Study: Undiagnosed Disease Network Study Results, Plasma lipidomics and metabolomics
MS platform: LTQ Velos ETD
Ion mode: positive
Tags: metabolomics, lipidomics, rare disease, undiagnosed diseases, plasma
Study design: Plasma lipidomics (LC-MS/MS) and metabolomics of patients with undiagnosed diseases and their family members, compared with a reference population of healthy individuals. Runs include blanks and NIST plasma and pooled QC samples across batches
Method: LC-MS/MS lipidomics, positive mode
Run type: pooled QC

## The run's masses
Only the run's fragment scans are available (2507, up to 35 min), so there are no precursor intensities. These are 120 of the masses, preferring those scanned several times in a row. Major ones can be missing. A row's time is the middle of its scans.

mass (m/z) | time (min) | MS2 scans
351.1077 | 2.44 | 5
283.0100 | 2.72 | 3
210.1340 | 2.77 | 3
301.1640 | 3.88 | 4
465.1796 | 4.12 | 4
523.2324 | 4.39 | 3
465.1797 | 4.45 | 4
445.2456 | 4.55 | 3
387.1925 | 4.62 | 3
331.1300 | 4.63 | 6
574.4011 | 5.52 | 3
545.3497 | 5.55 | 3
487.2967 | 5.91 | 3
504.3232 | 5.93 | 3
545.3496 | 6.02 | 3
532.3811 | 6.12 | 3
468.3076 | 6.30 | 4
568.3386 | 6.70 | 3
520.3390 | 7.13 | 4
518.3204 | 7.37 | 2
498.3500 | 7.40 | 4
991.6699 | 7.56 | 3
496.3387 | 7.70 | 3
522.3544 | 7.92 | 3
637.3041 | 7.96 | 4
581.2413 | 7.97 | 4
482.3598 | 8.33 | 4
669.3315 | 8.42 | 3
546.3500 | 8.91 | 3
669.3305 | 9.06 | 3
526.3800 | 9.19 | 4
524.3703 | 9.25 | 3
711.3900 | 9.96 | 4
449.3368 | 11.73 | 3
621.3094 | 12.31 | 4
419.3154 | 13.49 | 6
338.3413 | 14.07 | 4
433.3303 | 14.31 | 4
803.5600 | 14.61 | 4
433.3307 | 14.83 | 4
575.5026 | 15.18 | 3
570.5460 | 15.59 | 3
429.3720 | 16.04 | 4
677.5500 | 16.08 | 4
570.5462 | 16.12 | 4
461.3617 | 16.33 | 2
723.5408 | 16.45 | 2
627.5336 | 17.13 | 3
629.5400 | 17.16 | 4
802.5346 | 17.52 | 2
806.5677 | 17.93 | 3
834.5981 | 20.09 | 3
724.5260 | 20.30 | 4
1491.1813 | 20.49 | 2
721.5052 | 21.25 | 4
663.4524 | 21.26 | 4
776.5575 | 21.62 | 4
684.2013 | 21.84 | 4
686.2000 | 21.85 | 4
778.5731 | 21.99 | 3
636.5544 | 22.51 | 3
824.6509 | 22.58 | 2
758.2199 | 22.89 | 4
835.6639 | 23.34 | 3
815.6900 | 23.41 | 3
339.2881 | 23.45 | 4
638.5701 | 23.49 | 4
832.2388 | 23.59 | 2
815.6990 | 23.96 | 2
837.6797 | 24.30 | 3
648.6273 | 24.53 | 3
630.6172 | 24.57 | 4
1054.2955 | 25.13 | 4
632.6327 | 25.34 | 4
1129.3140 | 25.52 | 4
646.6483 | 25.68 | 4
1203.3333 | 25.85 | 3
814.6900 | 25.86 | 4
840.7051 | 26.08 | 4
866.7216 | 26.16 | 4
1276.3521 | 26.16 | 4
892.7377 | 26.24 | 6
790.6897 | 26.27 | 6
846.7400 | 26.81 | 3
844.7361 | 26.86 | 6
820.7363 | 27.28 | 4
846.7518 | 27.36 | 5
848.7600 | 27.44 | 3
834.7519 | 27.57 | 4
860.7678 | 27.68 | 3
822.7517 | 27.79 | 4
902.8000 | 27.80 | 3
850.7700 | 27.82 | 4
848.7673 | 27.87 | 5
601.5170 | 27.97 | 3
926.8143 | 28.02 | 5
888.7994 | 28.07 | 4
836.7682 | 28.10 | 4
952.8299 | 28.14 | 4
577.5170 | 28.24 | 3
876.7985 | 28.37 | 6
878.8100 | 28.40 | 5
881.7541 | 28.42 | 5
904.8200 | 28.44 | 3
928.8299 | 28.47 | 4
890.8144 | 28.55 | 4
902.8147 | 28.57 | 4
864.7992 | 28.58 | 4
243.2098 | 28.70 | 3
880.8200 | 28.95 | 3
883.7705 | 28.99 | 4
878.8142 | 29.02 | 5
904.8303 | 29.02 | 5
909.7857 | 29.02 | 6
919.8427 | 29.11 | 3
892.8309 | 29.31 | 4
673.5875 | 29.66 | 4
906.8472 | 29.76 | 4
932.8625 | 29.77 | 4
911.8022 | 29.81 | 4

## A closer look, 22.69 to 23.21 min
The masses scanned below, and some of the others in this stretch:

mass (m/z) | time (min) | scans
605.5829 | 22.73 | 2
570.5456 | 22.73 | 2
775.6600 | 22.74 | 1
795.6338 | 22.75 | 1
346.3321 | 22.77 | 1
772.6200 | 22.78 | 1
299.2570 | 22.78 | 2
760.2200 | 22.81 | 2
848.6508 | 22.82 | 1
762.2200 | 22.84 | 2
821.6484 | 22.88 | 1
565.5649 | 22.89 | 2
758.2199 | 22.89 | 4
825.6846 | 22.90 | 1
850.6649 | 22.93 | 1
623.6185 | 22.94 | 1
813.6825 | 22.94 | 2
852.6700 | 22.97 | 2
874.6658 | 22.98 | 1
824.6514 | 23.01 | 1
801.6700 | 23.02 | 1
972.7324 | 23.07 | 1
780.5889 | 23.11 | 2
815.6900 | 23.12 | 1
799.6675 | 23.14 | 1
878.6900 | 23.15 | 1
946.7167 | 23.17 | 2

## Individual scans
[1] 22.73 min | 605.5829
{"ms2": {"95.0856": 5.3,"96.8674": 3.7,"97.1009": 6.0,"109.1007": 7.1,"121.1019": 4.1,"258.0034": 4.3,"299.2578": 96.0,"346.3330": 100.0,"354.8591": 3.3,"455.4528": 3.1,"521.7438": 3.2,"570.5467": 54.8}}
Likely inorganic or metal-containing ion. This scan alone may not settle the call.

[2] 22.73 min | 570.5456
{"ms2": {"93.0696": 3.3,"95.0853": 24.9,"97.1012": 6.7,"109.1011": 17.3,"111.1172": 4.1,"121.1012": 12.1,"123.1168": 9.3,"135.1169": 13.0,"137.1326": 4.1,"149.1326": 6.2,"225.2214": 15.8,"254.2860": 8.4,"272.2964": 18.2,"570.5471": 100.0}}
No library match. No formula scored well. By mass alone: 149.1326 C11H17+, 137.1326 C10H17+, 135.1169 C10H15+, 123.1168 C9H15+, 121.1012 C9H13+, 111.1172 C8H15+, 109.1011 C8H13+, 97.1012 C7H13+, 95.0853 C7H11+, 93.0696 C7H9+.

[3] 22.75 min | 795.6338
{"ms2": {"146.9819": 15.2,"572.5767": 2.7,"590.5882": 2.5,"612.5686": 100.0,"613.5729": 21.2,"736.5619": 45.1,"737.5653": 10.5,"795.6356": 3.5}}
Likely formula C44H89N2O6P ([M+Na]+, ion C44H89N2NaO6P+).
Annotated peaks: 795.6356 C44H89N2NaO6P+ (precursor); 736.5619 C41H80NNaO6P+ (C3H9N lost); 146.9819 C2H5NaO4P+

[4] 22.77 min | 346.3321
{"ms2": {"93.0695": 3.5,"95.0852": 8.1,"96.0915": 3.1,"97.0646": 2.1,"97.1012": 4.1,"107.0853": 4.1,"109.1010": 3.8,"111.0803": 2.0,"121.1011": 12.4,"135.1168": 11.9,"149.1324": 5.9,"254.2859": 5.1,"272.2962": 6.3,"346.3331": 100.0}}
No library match. Ranked ion formulas (unconfirmed): C20H44NO3+ 0.18. By mass alone: 135.1168 C10H15+, 121.1011 C9H13+, 111.0803 C7H11O+, 109.1010 C8H13+, 107.0853 C8H11+, 97.1012 C7H13+, 97.0646 C6H9O+, 95.0852 C7H11+, 93.0695 C7H9+.

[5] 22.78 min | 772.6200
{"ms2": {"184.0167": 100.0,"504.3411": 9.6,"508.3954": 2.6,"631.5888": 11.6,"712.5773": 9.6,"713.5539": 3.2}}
Ion formula probably C44H87NO7P+. This scan alone may not settle the call.

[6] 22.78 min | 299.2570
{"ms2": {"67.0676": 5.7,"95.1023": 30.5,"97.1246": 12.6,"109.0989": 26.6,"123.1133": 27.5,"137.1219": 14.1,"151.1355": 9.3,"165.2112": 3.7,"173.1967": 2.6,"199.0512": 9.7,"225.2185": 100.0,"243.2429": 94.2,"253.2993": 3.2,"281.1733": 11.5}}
Ion formula probably C18H35O3+. This scan alone may not settle the call.

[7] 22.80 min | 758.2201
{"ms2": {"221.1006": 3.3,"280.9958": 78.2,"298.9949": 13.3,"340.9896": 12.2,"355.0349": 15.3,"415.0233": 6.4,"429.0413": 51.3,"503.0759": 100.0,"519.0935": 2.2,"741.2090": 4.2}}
Likely siloxane background ion. This scan alone may not settle the call.

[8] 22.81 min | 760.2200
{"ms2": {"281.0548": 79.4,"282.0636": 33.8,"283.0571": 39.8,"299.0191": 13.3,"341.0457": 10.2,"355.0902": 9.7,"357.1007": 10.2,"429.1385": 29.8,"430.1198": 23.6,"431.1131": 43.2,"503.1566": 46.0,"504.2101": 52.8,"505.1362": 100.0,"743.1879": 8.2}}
Likely siloxane background ion. This scan alone may not settle the call.

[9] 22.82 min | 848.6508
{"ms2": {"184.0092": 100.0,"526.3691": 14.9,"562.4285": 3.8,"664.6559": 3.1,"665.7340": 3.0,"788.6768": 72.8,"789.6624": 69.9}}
The ion is C50H91NO7P+. This scan alone may not settle the call.

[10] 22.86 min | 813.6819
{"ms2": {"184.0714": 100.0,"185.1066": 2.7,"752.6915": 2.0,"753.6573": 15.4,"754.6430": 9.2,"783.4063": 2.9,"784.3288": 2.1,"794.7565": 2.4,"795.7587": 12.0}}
Ion formula probably C47H94N2O6P+. This scan alone may not settle the call.

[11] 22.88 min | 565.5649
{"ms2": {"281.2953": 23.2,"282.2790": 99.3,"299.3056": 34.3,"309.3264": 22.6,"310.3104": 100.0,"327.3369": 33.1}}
Likely N-[2-(hexadecanoylamino)ethyl]octadecanamide, CCCCCCCCCCCCCCCCCC(=O)NCCNC(=O)CCCCCCCCCCCCCCC or a close isomer (C36H72N2O2, [M+H]+).
Annotated peaks: 327.3369 C20H43N2O+; 310.3104 C20H40NO+; 309.3264 C20H41N2+; 299.3056 C18H39N2O+; 282.2790 C18H36NO+; 281.2953 C18H37N2+

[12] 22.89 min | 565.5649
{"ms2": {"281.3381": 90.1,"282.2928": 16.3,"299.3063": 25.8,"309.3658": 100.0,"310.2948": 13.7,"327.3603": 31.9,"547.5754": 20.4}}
The ion is C36H73N2O2+. This scan alone may not settle the call. Some main peaks are unassigned, so the spectrum may be mixed.

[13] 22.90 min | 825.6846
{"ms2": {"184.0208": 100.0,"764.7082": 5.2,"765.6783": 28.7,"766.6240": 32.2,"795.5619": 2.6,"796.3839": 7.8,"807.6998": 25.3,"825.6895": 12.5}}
Ion formula probably C48H94N2O6P+. This scan alone may not settle the call. Some main peaks are unassigned, so the spectrum may be mixed.

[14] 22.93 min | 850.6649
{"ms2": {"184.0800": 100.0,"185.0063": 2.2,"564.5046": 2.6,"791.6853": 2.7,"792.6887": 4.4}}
Ion formula probably C50H93NO7P+. This scan alone may not settle the call.

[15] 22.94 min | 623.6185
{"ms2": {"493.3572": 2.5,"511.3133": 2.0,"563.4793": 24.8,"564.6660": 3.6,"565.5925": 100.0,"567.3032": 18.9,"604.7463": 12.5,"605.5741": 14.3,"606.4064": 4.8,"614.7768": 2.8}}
Likely inorganic or metal-containing ion. This scan alone may not settle the call.

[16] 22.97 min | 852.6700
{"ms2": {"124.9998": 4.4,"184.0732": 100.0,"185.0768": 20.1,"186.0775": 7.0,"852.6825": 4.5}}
Likely the lipid PC O-42:5 (C50H92NO7P, [M+H]+). What was isolated is the M+2 isotope of that ion.

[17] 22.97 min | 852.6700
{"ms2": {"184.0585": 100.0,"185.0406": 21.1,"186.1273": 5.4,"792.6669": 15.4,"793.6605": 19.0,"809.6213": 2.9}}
Ion formula probably C50H93NO7P+. What was isolated is the M+2 isotope of that ion.

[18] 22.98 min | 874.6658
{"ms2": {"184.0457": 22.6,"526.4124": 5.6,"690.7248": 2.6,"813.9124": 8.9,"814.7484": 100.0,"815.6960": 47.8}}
Ion formula probably C52H93NO7P+. This scan alone may not settle the call.

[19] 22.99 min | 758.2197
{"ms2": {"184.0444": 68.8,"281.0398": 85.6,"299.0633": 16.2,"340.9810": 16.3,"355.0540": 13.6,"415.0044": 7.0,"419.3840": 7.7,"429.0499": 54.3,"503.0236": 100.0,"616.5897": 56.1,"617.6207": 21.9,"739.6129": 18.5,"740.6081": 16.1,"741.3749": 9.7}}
Likely siloxane background ion. This scan alone may not settle the call.

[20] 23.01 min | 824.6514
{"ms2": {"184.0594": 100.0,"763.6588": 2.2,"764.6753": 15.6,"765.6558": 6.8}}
Tentatively the lipid PC O-40:4 (C48H90NO7P, [M+H]+). This scan alone may not settle the call.
Annotated peaks: 184.0594 C8H10NO4+

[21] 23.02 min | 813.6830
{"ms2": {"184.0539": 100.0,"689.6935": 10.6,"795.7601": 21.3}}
Ion formula probably C47H94N2O6P+. This scan alone may not settle the call.

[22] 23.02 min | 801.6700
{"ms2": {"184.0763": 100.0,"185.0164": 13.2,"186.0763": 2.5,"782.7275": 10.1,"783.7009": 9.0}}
Tentatively the lipid SM 41:2;O2 (C46H91N2O6P, [M+H]+). What was isolated is the M+2 isotope of that ion.

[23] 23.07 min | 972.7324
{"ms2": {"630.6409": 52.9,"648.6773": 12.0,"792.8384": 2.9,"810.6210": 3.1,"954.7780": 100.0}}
Ion formula probably C54H102NO13+. This scan alone may not settle the call. Some main peaks are unassigned, so the spectrum may be mixed.

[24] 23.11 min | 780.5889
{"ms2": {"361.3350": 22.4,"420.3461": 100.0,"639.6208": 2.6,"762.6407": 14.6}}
Ion formula probably C45H83NO7P+. This scan alone may not settle the call.
Annotated peaks: 420.3461 C26H46NO3+

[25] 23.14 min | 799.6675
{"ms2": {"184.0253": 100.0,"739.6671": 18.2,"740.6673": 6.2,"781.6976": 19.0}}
Ion formula probably C46H92N2O6P+. This scan alone may not settle the call.

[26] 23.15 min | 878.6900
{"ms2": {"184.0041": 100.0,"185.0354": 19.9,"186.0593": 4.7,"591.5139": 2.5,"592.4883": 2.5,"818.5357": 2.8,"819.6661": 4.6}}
Ion formula probably C52H95NO7P+. What was isolated is the M+2 isotope of that ion.

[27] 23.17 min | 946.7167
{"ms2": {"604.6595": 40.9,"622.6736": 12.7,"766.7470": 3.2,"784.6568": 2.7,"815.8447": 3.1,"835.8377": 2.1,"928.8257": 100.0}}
The ion is C52H100NO13+. This scan alone may not settle the call. Some main peaks are unassigned, so the spectrum may be mixed.

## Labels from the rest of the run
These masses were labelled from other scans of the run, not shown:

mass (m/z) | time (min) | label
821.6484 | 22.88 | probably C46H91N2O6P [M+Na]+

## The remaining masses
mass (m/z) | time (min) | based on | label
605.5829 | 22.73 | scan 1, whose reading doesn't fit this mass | unknown
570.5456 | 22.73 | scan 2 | unknown
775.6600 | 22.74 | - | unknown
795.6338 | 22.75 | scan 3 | probably C44H89N2O6P [M+Na]+
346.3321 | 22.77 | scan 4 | unknown
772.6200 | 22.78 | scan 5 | tentatively C44H87NO7P+
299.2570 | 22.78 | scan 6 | tentatively C18H35O3+
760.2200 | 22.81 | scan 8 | probably a siloxane background ion
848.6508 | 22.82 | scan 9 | probably C50H91NO7P+
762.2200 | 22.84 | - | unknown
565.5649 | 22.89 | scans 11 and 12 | likely N-[2-(hexadecanoylamino)ethyl]octadecanamide or an isomer, C36H72N2O2 [M+H]+, usually a lab contaminant
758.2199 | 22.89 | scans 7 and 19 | probably a siloxane background ion
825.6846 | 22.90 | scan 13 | tentatively C48H94N2O6P+ (the spectrum may be mixed)
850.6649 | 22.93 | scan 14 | tentatively C50H93NO7P+
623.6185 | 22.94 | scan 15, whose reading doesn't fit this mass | unknown
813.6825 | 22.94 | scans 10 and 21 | tentatively C47H94N2O6P+
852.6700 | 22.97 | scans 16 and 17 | perhaps an isotope peak of C50H93NO7P+
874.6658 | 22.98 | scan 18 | tentatively C52H93NO7P+
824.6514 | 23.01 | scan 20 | tentatively PC O-40:4, C48H90NO7P [M+H]+
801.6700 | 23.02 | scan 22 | perhaps an isotope peak of C46H92N2O6P+
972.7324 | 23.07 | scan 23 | tentatively C54H102NO13+ (the spectrum may be mixed)
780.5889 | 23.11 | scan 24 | tentatively C45H83NO7P+
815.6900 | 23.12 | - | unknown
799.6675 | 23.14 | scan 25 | tentatively C46H92N2O6P+
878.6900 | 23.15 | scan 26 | perhaps an isotope peak of C52H95NO7P+
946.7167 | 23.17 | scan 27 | probably C52H100NO13+ (the spectrum may be mixed)